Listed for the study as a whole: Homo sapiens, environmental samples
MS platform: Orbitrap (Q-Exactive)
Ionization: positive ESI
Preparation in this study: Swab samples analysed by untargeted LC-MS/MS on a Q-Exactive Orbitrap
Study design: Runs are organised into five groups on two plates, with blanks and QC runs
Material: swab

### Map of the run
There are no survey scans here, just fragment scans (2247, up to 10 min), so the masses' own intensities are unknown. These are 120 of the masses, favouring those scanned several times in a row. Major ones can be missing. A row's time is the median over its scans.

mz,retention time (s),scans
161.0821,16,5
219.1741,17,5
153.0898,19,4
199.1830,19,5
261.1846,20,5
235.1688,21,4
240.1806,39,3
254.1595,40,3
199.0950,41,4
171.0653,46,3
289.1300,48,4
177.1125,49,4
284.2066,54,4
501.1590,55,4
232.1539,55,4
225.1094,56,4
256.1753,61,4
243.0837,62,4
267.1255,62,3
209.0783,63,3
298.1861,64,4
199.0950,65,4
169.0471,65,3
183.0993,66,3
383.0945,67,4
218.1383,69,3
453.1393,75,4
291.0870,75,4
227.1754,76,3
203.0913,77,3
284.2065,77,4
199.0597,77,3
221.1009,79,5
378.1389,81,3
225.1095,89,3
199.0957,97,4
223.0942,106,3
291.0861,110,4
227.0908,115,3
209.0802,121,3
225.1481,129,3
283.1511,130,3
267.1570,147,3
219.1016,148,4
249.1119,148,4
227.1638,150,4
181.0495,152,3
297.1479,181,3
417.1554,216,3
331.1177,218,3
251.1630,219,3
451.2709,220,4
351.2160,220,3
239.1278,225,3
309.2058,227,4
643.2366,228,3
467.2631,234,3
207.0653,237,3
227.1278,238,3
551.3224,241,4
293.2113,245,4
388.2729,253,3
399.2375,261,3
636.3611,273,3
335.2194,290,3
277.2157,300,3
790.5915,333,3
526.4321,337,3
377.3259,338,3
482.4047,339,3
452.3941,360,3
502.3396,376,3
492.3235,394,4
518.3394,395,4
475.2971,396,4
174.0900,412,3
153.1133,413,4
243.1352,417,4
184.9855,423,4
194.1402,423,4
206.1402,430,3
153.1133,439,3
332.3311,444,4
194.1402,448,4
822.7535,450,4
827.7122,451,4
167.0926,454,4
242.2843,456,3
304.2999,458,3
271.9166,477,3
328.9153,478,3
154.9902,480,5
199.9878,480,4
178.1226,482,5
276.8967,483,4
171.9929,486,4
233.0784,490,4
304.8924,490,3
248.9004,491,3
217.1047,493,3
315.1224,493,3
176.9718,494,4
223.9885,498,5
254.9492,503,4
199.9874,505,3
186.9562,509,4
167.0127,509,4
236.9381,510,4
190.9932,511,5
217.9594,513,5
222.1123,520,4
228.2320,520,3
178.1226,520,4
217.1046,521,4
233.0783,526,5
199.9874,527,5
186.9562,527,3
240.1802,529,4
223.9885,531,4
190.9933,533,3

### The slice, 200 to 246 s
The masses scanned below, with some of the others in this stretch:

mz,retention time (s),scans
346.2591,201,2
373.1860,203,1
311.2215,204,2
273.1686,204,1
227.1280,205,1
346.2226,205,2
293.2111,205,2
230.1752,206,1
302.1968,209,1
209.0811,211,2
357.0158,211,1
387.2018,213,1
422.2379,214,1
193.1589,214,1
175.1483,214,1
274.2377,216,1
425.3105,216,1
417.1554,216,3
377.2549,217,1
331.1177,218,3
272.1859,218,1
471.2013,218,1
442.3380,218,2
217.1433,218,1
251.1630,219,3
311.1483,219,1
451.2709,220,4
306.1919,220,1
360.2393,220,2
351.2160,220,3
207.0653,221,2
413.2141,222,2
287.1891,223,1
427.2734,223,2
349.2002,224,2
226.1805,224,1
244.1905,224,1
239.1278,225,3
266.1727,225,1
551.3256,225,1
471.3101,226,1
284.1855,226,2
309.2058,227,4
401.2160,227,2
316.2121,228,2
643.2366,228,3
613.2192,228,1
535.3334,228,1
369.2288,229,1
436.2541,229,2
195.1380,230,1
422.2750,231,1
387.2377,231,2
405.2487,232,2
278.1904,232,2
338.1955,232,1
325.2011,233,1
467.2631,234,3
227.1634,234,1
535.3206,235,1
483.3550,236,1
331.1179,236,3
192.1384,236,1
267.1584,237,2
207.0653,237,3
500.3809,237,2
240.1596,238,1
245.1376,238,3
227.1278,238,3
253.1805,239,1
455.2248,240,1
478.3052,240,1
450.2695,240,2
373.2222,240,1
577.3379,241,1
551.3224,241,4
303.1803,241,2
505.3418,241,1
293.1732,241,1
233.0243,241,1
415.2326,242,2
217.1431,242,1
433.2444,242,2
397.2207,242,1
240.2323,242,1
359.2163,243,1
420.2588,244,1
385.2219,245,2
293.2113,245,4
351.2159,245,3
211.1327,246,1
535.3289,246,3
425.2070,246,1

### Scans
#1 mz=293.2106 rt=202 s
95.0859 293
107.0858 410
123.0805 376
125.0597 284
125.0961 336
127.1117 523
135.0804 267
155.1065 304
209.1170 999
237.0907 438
The ion is C18H29O3+. (p = 0.99).
Assigned peaks: 95.0859 = C7H11+; 107.0858 = C8H11+; 123.0805 = C8H11O+; 125.0597 = C7H9O2+; 127.1117 = C8H15O+; 135.0804 = C9H11O+; 155.1065 = C9H15O2+; 209.1170 = C12H17O3+ (C6H12 lost)

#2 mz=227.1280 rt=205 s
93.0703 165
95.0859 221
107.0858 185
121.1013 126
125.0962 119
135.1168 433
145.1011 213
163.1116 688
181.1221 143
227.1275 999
The ion is C12H19O4+. (p = 1.00).
Assigned peaks: 93.0703 = C7H9+; 95.0859 = C7H11+; 107.0858 = C8H11+; 121.1013 = C9H13+; 135.1168 = C10H15+ (C2H4O4 lost); 145.1011 = C11H13+; 163.1116 = C11H15O+ (CH2O2 + H2O lost); 181.1221 = C11H17O2+ (CH2O2 lost); 227.1275 = C12H19O4+ precursor

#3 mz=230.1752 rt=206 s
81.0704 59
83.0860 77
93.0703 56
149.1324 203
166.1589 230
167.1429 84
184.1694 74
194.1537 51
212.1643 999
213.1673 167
Ion C12H24NO3+, likely [M+H]+ of C12H23NO3; structure open. (p = 0.98). Class: Fatty Acyls.
Candidates for C12H23NO3 [M+H]+, with the chance of each: 12-amino-12-oxododecanoic acid, NC(=O)CCCCCCCCCCC(=O)O (in silico) (21%); other (79%)
Assigned peaks: 81.0704 = C6H9+; 83.0860 = C6H11+; 93.0703 = C7H9+; 149.1324 = C11H17+; 166.1589 = C11H20N+ (CH2O2 + H2O lost); 167.1429 = C11H19O+ (CH5NO2 lost); 184.1694 = C11H22NO+ (CH2O2 lost); 194.1537 = C12H20NO+ (2 H2O lost); 212.1643 = C12H22NO2+ (H2O lost)

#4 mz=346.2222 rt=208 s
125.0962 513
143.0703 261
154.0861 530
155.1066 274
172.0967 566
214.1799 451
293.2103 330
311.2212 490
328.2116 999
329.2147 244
Ion C17H32NO6+, likely [M+H]+ of C17H31NO6; structure open. (p = 0.72).
Candidates for C17H31NO6 [M+H]+, with the chance of each: O=C(CCCO)CCCCC(O)C1CCC2C(O)C(O)C(CO)N12 (in silico) (13%); other (87%)
Assigned peaks: 143.0703 = C7H11O3+; 154.0861 = C8H12NO2+; 155.1066 = C9H15O2+; 172.0967 = C8H14NO3+; 214.1799 = C12H24NO2+; 328.2116 = C17H30NO5+ (H2O lost)

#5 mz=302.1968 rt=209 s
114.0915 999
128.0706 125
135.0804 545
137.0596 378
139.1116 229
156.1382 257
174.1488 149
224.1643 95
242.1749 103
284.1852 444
Ion C15H28NO5+, likely [M+H]+ of C15H27NO5; structure open. (p = 0.99).
Assigned peaks: 114.0915 = C6H12NO+; 128.0706 = C6H10NO2+; 135.0804 = C9H11O+; 137.0596 = C8H9O2+; 139.1116 = C9H15O+; 156.1382 = C9H18NO+; 174.1488 = C9H20NO2+; 224.1643 = C13H22NO2+ (C2H6O3 lost); 242.1749 = C13H24NO3+ (C2H4O2 lost); 284.1852 = C15H26NO4+ (H2O lost)

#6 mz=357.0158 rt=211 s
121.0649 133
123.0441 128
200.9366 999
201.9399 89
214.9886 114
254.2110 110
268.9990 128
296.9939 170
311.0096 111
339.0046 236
Low-mass fragments fit 121.0649 C8H9O+. Ranked ion formulas (unconfirmed): C9H14N2O9PS+, score 0.08.

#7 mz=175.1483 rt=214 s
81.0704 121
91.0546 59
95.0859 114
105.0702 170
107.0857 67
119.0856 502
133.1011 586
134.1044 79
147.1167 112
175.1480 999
The ion is C13H19+. (p = 1.00).
Assigned peaks: 81.0704 = C6H9+ (C7H10 lost); 91.0546 = C7H7+ (C6H12 lost); 95.0859 = C7H11+ (C6H8 lost); 105.0702 = C8H9+ (C5H10 lost); 107.0857 = C8H11+ (C5H8 lost); 119.0856 = C9H11+ (C4H8 lost); 147.1167 = C11H15+ (C2H4 lost); 175.1480 = C13H19+ precursor

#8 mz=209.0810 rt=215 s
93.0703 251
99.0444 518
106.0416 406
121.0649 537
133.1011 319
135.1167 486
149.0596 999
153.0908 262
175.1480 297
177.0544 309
The ion is C11H13O4+. (p = 1.00).
Assigned peaks: 93.0703 = C7H9+; 99.0444 = C5H7O2+; 106.0416 = C7H6O+•; 121.0649 = C8H9O+ (C3H4O3 lost); 149.0596 = C9H9O2+ (C2H4O2 lost); 153.0908 = C9H13O2+ (C2O2 lost); 177.0544 = C10H9O3+ (CH4O lost)

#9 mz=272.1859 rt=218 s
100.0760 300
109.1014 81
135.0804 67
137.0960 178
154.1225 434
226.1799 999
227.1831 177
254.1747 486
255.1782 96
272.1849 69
Ion C14H26NO4+, likely [M+H]+ of C14H25NO4; structure open. (p = 0.82).
Assigned peaks: 100.0760 = C5H10NO+; 109.1014 = C8H13+; 135.0804 = C9H11O+; 137.0960 = C9H13O+; 154.1225 = C9H16NO+; 226.1799 = C13H24NO2+ (CH2O2 lost); 254.1747 = C14H24NO3+ (H2O lost); 272.1849 = C14H26NO4+ precursor

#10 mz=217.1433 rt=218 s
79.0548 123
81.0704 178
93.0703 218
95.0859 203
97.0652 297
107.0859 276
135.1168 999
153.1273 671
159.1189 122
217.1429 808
The ion is C11H21O4+. (p = 1.00). Class: Fatty Acyls.
Assigned peaks: 79.0548 = C6H7+; 81.0704 = C6H9+; 93.0703 = C7H9+; 95.0859 = C7H11+; 97.0652 = C6H9O+; 107.0859 = C8H11+; 135.1168 = C10H15+; 153.1273 = C10H17O+ (CH2O2 + H2O lost); 217.1429 = C11H21O4+ precursor

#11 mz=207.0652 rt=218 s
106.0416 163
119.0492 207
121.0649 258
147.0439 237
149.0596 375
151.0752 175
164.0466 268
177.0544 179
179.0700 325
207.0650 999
The ion is C11H11O4+. (p = 1.00).
Assigned peaks: 106.0416 = C7H6O+•; 119.0492 = C8H7O+ (C3H4O3 lost); 121.0649 = C8H9O+ (C3H2O3 lost); 147.0439 = C9H7O2+ (C2H4O2 lost); 149.0596 = C9H9O2+ (C2H2O2 lost); 151.0752 = C9H11O2+ (C2O2 lost); 164.0466 = C9H8O3+•; 177.0544 = C10H9O3+ (CH2O lost); 179.0700 = C10H11O3+ (CO lost); 207.0650 = C11H11O4+ precursor

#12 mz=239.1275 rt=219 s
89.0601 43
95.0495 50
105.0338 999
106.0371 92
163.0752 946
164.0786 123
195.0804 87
Ion C13H19O4+, likely [M+H]+ of C13H18O4; structure open. (p = 0.95). Class: Benzene and substituted derivatives.
Assigned peaks: 89.0601 = C4H9O2+; 95.0495 = C6H7O+; 105.0338 = C7H5O+; 163.0752 = C10H11O2+ (C3H8O2 lost)

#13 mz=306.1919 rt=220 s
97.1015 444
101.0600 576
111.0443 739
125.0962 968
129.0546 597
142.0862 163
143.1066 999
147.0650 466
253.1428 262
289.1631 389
[M+NH4]+ of C14H24O6; a weak lead is Mono(2-ethyl-5-carboxypentyl) adipate, CCC(CCCC(=O)O)COC(=O)CCCCC(=O)O or something close to it. (p = 0.51).
Candidates for C14H24O6 [M+NH4]+, with the chance of each: Mono(2-ethyl-5-carboxypentyl) adipate, CCC(CCCC(=O)O)COC(=O)CCCCC(=O)O (11%); 2-hydroxy-2-(4-hydroxyheptyl)-1,3-dioxonane-4,9-dione, CCCC(O)CCCC1(O)OC(=O)CCCCC(=O)O1 (4%); other (85%)
Assigned peaks: 97.1015 = C7H13+; 101.0600 = C5H9O2+; 111.0443 = C6H7O2+; 129.0546 = C6H9O3+; 143.1066 = C8H15O2+; 147.0650 = C6H11O4+; 253.1428 = C14H21O4+ (2 H2O + NH3 lost)

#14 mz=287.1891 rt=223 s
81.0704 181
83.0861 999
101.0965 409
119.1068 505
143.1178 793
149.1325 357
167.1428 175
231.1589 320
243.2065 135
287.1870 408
Low-mass fragments fit 149.1325 C11H17+, 101.0965 C6H13O+, 83.0861 C6H11+, 81.0704 C6H9+.

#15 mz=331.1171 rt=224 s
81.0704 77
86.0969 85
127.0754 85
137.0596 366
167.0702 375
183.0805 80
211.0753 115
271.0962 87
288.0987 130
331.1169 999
Ion C18H19O6+; neutral C18H18O6, RDBE 10; structure open.
Assigned peaks: 81.0704 = C6H9+; 127.0754 = C7H11O2+; 137.0596 = C8H9O2+; 167.0702 = C9H11O3+; 183.0805 = C13H11O+; 211.0753 = C14H11O2+; 271.0962 = C16H15O4+ (C2H4O2 lost); 288.0987 = C16H16O5+•; 331.1169 = C18H19O6+ precursor

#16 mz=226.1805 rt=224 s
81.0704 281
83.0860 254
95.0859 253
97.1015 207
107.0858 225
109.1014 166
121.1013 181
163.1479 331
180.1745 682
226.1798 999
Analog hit: Brassylic acid | O=C(O)CCCCCCCCCCCC(=O)O | [M+H-H2O]+ | delta -0.9840 | +HN -O. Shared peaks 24, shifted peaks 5. Ion formula C13H24NO2+. The formula is firmer than the structure.
Assigned peaks: 81.0704 = C6H9+; 83.0860 = C6H11+; 95.0859 = C7H11+; 97.1015 = C7H13+; 107.0858 = C8H11+; 109.1014 = C8H13+; 121.1013 = C9H13+; 163.1479 = C12H19+ (CH5NO2 lost); 180.1745 = C12H22N+ (CH2O2 lost); 226.1798 = C13H24NO2+ precursor

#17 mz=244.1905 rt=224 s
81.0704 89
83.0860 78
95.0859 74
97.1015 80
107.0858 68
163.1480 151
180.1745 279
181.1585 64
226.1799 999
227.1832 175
Ion C13H26NO3+, likely [M+H]+ of C13H25NO3; structure open. (p = 0.97). Class: Fatty Acyls.
Candidates for C13H25NO3 [M+H]+, with the chance of each: 13-amino-13-oxotridecanoic acid, NC(=O)CCCCCCCCCCCC(=O)O (in silico) (21%); other (79%)
Assigned peaks: 81.0704 = C6H9+; 83.0860 = C6H11+; 95.0859 = C7H11+; 97.1015 = C7H13+; 107.0858 = C8H11+; 163.1480 = C12H19+; 180.1745 = C12H22N+ (CH2O2 + H2O lost); 181.1585 = C12H21O+ (CH5NO2 lost); 226.1799 = C13H24NO2+ (H2O lost)

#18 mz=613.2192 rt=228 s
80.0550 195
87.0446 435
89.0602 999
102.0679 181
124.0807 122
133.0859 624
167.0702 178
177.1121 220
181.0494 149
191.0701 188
Low-mass fragments fit 89.0602 C4H9O2+, 87.0446 C4H7O2+. Ranked ion formulas (unconfirmed): C34H33N2O9+, score 0.17.

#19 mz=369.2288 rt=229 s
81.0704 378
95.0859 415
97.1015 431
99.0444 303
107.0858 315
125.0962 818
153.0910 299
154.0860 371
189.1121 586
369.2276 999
The ion is C20H33O6+. (p = 1.00).
Assigned peaks: 81.0704 = C6H9+; 95.0859 = C7H11+; 97.1015 = C7H13+; 99.0444 = C5H7O2+; 107.0858 = C8H11+; 153.0910 = C9H13O2+; 189.1121 = C9H17O4+; 369.2276 = C20H33O6+ precursor

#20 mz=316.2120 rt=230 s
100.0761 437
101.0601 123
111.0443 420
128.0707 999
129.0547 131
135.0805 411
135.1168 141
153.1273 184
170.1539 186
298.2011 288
Ion C16H30NO5+, likely [M+H]+ of C16H29NO5; structure open. (p = 0.76).
Assigned peaks: 100.0761 = C5H10NO+; 101.0601 = C5H9O2+; 111.0443 = C6H7O2+; 128.0707 = C6H10NO2+; 129.0547 = C6H9O3+; 135.0805 = C9H11O+; 135.1168 = C10H15+; 153.1273 = C10H17O+; 170.1539 = C10H20NO+; 298.2011 = C16H28NO4+ (H2O lost)

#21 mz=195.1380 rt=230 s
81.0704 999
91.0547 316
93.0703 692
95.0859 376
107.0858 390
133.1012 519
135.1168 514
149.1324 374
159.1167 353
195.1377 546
The ion is C12H19O2+. (p = 1.00).
Assigned peaks: 81.0704 = C6H9+; 91.0547 = C7H7+; 93.0703 = C7H9+; 95.0859 = C7H11+; 107.0858 = C8H11+ (C4H8O2 lost); 135.1168 = C10H15+ (C2H4O2 lost); 149.1324 = C11H17+ (CH2O2 lost); 159.1167 = C12H15+ (2 H2O lost); 195.1377 = C12H19O2+ precursor

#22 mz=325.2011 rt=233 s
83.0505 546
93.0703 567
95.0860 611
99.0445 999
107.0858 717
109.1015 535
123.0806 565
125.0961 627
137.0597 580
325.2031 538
Ion C18H29O5+, likely [M+H]+ of C18H28O5; structure open. (p = 0.87).
Candidates for C18H28O5 [M+H]+, with the chance of each: Hymeglusin, CC(=CC(=O)O)C=C(C)CC(C)CCCCC1OC(=O)C1CO (9%); CC12CC3OCCCC3OC1CC1OC3CCCOC3CC1O2 (5%); other (86%)
Assigned peaks: 93.0703 = C7H9+; 95.0860 = C7H11+; 99.0445 = C5H7O2+; 107.0858 = C8H11+; 109.1015 = C8H13+; 123.0806 = C8H11O+; 137.0597 = C8H9O2+; 325.2031 = C18H29O5+ precursor

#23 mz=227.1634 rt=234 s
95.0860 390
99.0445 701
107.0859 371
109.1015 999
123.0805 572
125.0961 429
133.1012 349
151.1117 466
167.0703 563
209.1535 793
Ion C13H23O3+, likely [M+H]+ of C13H22O3; structure open. (p = 0.96).
Assigned peaks: 95.0860 = C7H11+; 99.0445 = C5H7O2+; 107.0859 = C8H11+; 109.1015 = C8H13+; 123.0805 = C8H11O+; 151.1117 = C10H15O+ (C3H8O2 lost); 209.1535 = C13H21O2+ (H2O lost)

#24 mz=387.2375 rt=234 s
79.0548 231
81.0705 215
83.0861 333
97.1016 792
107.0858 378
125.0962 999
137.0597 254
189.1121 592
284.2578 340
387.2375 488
The ion is C20H35O7+. (p = 0.97).
Assigned peaks: 79.0548 = C6H7+; 81.0705 = C6H9+; 83.0861 = C6H11+; 97.1016 = C7H13+; 107.0858 = C8H11+; 137.0597 = C8H9O2+; 189.1121 = C9H17O4+; 387.2375 = C20H35O7+ precursor

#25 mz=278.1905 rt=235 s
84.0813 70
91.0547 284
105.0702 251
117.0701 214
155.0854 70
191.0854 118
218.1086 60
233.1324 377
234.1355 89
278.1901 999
The ion is C20H24N+. (p = 1.00). Class: Dibenzocycloheptenes.
Assigned peaks: 84.0813 = C5H10N+; 91.0547 = C7H7+; 105.0702 = C8H9+; 117.0701 = C9H9+; 155.0854 = C12H11+; 191.0854 = C15H11+ (C5H13N lost); 218.1086 = C17H14+•; 233.1324 = C18H17+ (C2H7N lost); 278.1901 = C20H24N+ precursor

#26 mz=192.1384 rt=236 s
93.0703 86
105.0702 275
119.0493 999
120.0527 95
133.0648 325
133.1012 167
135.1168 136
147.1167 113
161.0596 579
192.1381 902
The ion is C12H18NO+. (p = 1.00).
Assigned peaks: 93.0703 = C7H9+ (C5H9NO lost); 105.0702 = C8H9+ (C4H9NO lost); 119.0493 = C8H7O+ (C4H11N lost); 133.0648 = C9H9O+ (C3H9N lost); 135.1168 = C10H15+ (C2H3NO lost); 147.1167 = C11H15+ (CH3NO lost); 192.1381 = C12H18NO+ precursor

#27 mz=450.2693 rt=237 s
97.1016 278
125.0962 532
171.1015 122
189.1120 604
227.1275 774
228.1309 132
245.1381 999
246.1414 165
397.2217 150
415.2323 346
Ion formula probably C21H40NO9+.
Assigned peaks: 97.1016 = C7H13+; 171.1015 = C9H15O3+; 189.1120 = C9H17O4+; 227.1275 = C12H19O4+; 245.1381 = C12H21O5+; 397.2217 = C21H33O7+ (2 H2O + NH3 lost); 415.2323 = C21H35O8+ (H2O + NH3 lost)

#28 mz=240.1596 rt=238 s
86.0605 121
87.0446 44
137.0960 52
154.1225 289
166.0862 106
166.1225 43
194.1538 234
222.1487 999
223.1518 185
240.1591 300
Ion C13H22NO3+, likely [M+H]+ of C13H21NO3; structure open. (p = 0.81).
Assigned peaks: 86.0605 = C4H8NO+; 87.0446 = C4H7O2+; 137.0960 = C9H13O+; 154.1225 = C9H16NO+ (C4H6O2 lost); 166.0862 = C9H12NO2+ (C4H10O lost); 166.1225 = C10H16NO+ (C3H6O2 lost); 194.1538 = C12H20NO+ (CH2O2 lost); 222.1487 = C13H20NO2+ (H2O lost); 240.1591 = C13H22NO3+ precursor

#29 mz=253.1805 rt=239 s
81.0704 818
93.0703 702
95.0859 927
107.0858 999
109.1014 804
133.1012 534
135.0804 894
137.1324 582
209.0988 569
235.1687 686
Ion C15H25O3+, likely [M+H]+ of C15H24O3; structure open. (p = 0.94).
Assigned peaks: 81.0704 = C6H9+; 93.0703 = C7H9+; 95.0859 = C7H11+; 107.0858 = C8H11+; 109.1014 = C8H13+; 135.0804 = C9H11O+; 137.1324 = C10H17+; 235.1687 = C15H23O2+ (H2O lost)

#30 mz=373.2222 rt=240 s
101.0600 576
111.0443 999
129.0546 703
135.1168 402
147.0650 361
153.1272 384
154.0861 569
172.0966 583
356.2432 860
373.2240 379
Low-mass fragments fit 135.1168 C10H15+, 111.0443 C6H7O2+, 101.0600 C5H9O2+.

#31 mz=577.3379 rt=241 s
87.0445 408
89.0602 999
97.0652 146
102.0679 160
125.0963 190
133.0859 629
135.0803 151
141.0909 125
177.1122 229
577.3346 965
Low-mass fragments fit 97.0652 C6H9O+, 89.0602 C4H9O2+, 87.0445 C4H7O2+.

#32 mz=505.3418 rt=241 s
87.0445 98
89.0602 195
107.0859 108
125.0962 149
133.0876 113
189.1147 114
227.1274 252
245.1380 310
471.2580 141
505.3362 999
Low-mass fragments fit 107.0859 C8H11+, 89.0602 C4H9O2+, 87.0445 C4H7O2+.

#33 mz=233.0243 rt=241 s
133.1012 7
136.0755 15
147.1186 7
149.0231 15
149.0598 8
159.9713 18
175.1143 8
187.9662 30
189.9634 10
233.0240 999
Likely Diuron, CN(C)C(=O)Nc1ccc(Cl)c(Cl)c1 (C9H10Cl2N2O, [M+H]+).

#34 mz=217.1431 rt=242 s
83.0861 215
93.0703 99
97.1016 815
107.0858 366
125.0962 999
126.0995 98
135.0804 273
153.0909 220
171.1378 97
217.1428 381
The ion is C11H21O4+. (p = 1.00).
Assigned peaks: 83.0861 = C6H11+; 93.0703 = C7H9+; 97.1016 = C7H13+; 107.0858 = C8H11+; 135.0804 = C9H11O+; 153.0909 = C9H13O2+; 171.1378 = C10H19O2+ (CH2O2 lost); 217.1428 = C11H21O4+ precursor

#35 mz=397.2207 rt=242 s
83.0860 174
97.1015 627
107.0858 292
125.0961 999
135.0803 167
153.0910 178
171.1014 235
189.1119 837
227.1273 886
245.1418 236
Low-mass fragments fit 107.0858 C8H11+, 97.1015 C7H13+, 83.0860 C6H11+. Ranked ion formulas (unconfirmed): C21H33O7+, score 0.28.

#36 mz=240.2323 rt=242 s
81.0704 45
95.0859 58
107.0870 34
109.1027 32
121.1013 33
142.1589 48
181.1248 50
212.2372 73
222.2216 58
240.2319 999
The ion is C15H30NO+.

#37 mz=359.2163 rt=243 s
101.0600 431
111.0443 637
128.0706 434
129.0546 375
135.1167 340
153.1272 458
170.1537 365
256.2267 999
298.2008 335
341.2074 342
Mass differences fit H2O to 341.2074. Ranked ion formulas (unconfirmed): C17H31N2O6+, score 0.78. If right, neutral C17H30N2O6, [M+H]+. Under C17H31N2O6+: assigned product ions: 341.2074 C17H29N2O5+, 298.2008 C16H28NO4+, 256.2267 C15H30NO2+, 170.1537 C10H20NO+, 153.1272 C10H17O+, 135.1167 C10H15+, 129.0546 C6H9O3+, 128.0706 C6H10NO2+, 111.0443 C6H7O2+, 101.0600 C5H9O2+.

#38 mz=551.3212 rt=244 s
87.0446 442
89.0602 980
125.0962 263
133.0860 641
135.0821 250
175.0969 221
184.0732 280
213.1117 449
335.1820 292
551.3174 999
Low-mass fragments fit 89.0602 C4H9O2+, 87.0446 C4H7O2+.

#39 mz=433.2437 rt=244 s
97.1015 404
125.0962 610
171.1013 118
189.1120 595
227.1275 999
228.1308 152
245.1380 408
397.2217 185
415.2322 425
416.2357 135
Reads as magnesium adduct ion (MgC18H39N3O5S+). (p = 0.54)

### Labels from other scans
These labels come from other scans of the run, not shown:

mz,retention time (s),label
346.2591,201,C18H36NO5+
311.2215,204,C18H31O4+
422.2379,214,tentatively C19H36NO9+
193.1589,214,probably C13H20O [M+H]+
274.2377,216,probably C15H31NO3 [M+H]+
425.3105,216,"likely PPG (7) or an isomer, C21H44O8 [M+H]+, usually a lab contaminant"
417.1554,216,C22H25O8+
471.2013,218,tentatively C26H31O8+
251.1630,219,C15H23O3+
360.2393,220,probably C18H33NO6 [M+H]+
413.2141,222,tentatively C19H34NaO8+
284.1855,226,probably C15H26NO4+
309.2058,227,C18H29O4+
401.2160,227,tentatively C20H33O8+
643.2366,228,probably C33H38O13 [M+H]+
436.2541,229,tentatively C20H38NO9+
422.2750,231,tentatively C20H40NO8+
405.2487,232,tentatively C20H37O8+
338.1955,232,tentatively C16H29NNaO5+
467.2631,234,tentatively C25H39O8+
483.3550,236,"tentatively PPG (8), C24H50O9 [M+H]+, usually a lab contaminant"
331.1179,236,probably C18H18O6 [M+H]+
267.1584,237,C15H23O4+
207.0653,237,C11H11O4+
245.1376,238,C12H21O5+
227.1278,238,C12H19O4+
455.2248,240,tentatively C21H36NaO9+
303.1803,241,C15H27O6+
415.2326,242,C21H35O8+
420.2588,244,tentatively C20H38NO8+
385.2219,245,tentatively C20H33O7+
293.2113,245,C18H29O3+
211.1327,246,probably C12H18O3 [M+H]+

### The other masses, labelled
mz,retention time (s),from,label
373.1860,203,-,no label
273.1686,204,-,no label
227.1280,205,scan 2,C12H19O4+
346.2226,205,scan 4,probably C17H31NO6 [M+H]+
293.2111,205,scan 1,C18H29O3+
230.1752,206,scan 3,probably C12H23NO3 [M+H]+
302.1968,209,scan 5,probably C15H27NO5 [M+H]+
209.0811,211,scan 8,C11H13O4+
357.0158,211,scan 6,no label
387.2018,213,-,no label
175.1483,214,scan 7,C13H19+
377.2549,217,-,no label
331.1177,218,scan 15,C18H19O6+
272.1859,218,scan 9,probably C14H25NO4 [M+H]+
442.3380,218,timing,"probably [M+NH4]+ of the molecule that gives 425.3105 (likely PPG (7) or an isomer), usually a lab contaminant"
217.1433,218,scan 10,C11H21O4+
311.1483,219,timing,"probably [M+Na]+ of the molecule that gives 306.1919 (tentatively Mono(2-ethyl-5-carboxypentyl) adipate or an isomer), usually a lab contaminant"
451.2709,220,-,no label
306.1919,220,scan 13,"tentatively Mono(2-ethyl-5-carboxypentyl) adipate or an isomer, C14H24O6 [M+NH4]+, usually a lab contaminant"
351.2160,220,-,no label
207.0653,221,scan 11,C11H11O4+
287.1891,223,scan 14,no label
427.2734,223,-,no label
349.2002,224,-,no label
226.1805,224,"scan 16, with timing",probably [M+H-H2O]+ of the molecule that gives 244.1905 (C13H25NO3)
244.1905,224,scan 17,probably C13H25NO3 [M+H]+
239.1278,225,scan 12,probably C13H18O4 [M+H]+
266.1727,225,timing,probably [M+Na]+ of the molecule that gives 244.1905 (C13H25NO3)
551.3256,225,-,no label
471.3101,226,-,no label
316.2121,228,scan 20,probably C16H29NO5 [M+H]+
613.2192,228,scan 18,no label
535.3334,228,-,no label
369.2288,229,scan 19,C20H33O6+
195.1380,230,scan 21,C12H19O2+
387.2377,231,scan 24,C20H35O7+
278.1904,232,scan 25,C20H24N+
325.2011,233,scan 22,probably C18H28O5 [M+H]+
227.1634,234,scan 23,probably C13H22O3 [M+H]+
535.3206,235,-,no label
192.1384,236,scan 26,C12H18NO+
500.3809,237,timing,"probably [M+NH4]+ of the molecule that gives 483.3550 (tentatively PPG (8)), usually a lab contaminant"
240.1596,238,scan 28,probably C13H21NO3 [M+H]+
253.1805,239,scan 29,probably C15H24O3 [M+H]+
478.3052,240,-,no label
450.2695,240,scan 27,tentatively C21H40NO9+
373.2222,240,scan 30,no label
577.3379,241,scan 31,no label
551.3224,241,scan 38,no label
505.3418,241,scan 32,no label
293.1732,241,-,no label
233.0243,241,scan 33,"likely Diuron, C9H10Cl2N2O [M+H]+"
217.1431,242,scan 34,C11H21O4+
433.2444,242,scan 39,probably a magnesium adduct ion
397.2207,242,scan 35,no label
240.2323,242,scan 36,probably C15H30NO+
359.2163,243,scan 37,no label
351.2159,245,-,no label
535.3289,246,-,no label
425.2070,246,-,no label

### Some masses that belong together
- At 216 s, 2 masses probably come from one molecule, likely PPG (7) or an isomer (C21H44O8), usually a lab contaminant: 425.3105 [M+H]+ and 442.3380 [M+NH4]+.
- At 220 s, 2 masses probably come from one molecule, tentatively Mono(2-ethyl-5-carboxypentyl) adipate or an isomer (C14H24O6), usually a lab contaminant: 306.1919 [M+NH4]+ and 311.1483 [M+Na]+.
- At 224 s, 3 masses probably come from one molecule, C13H25NO3: 244.1905 [M+H]+, 266.1727 [M+Na]+ and 226.1805 [M+H-H2O]+.
- At 236 s, 2 masses probably come from one molecule, tentatively PPG (8) (C24H50O9), usually a lab contaminant: 483.3550 [M+H]+ and 500.3809 [M+NH4]+.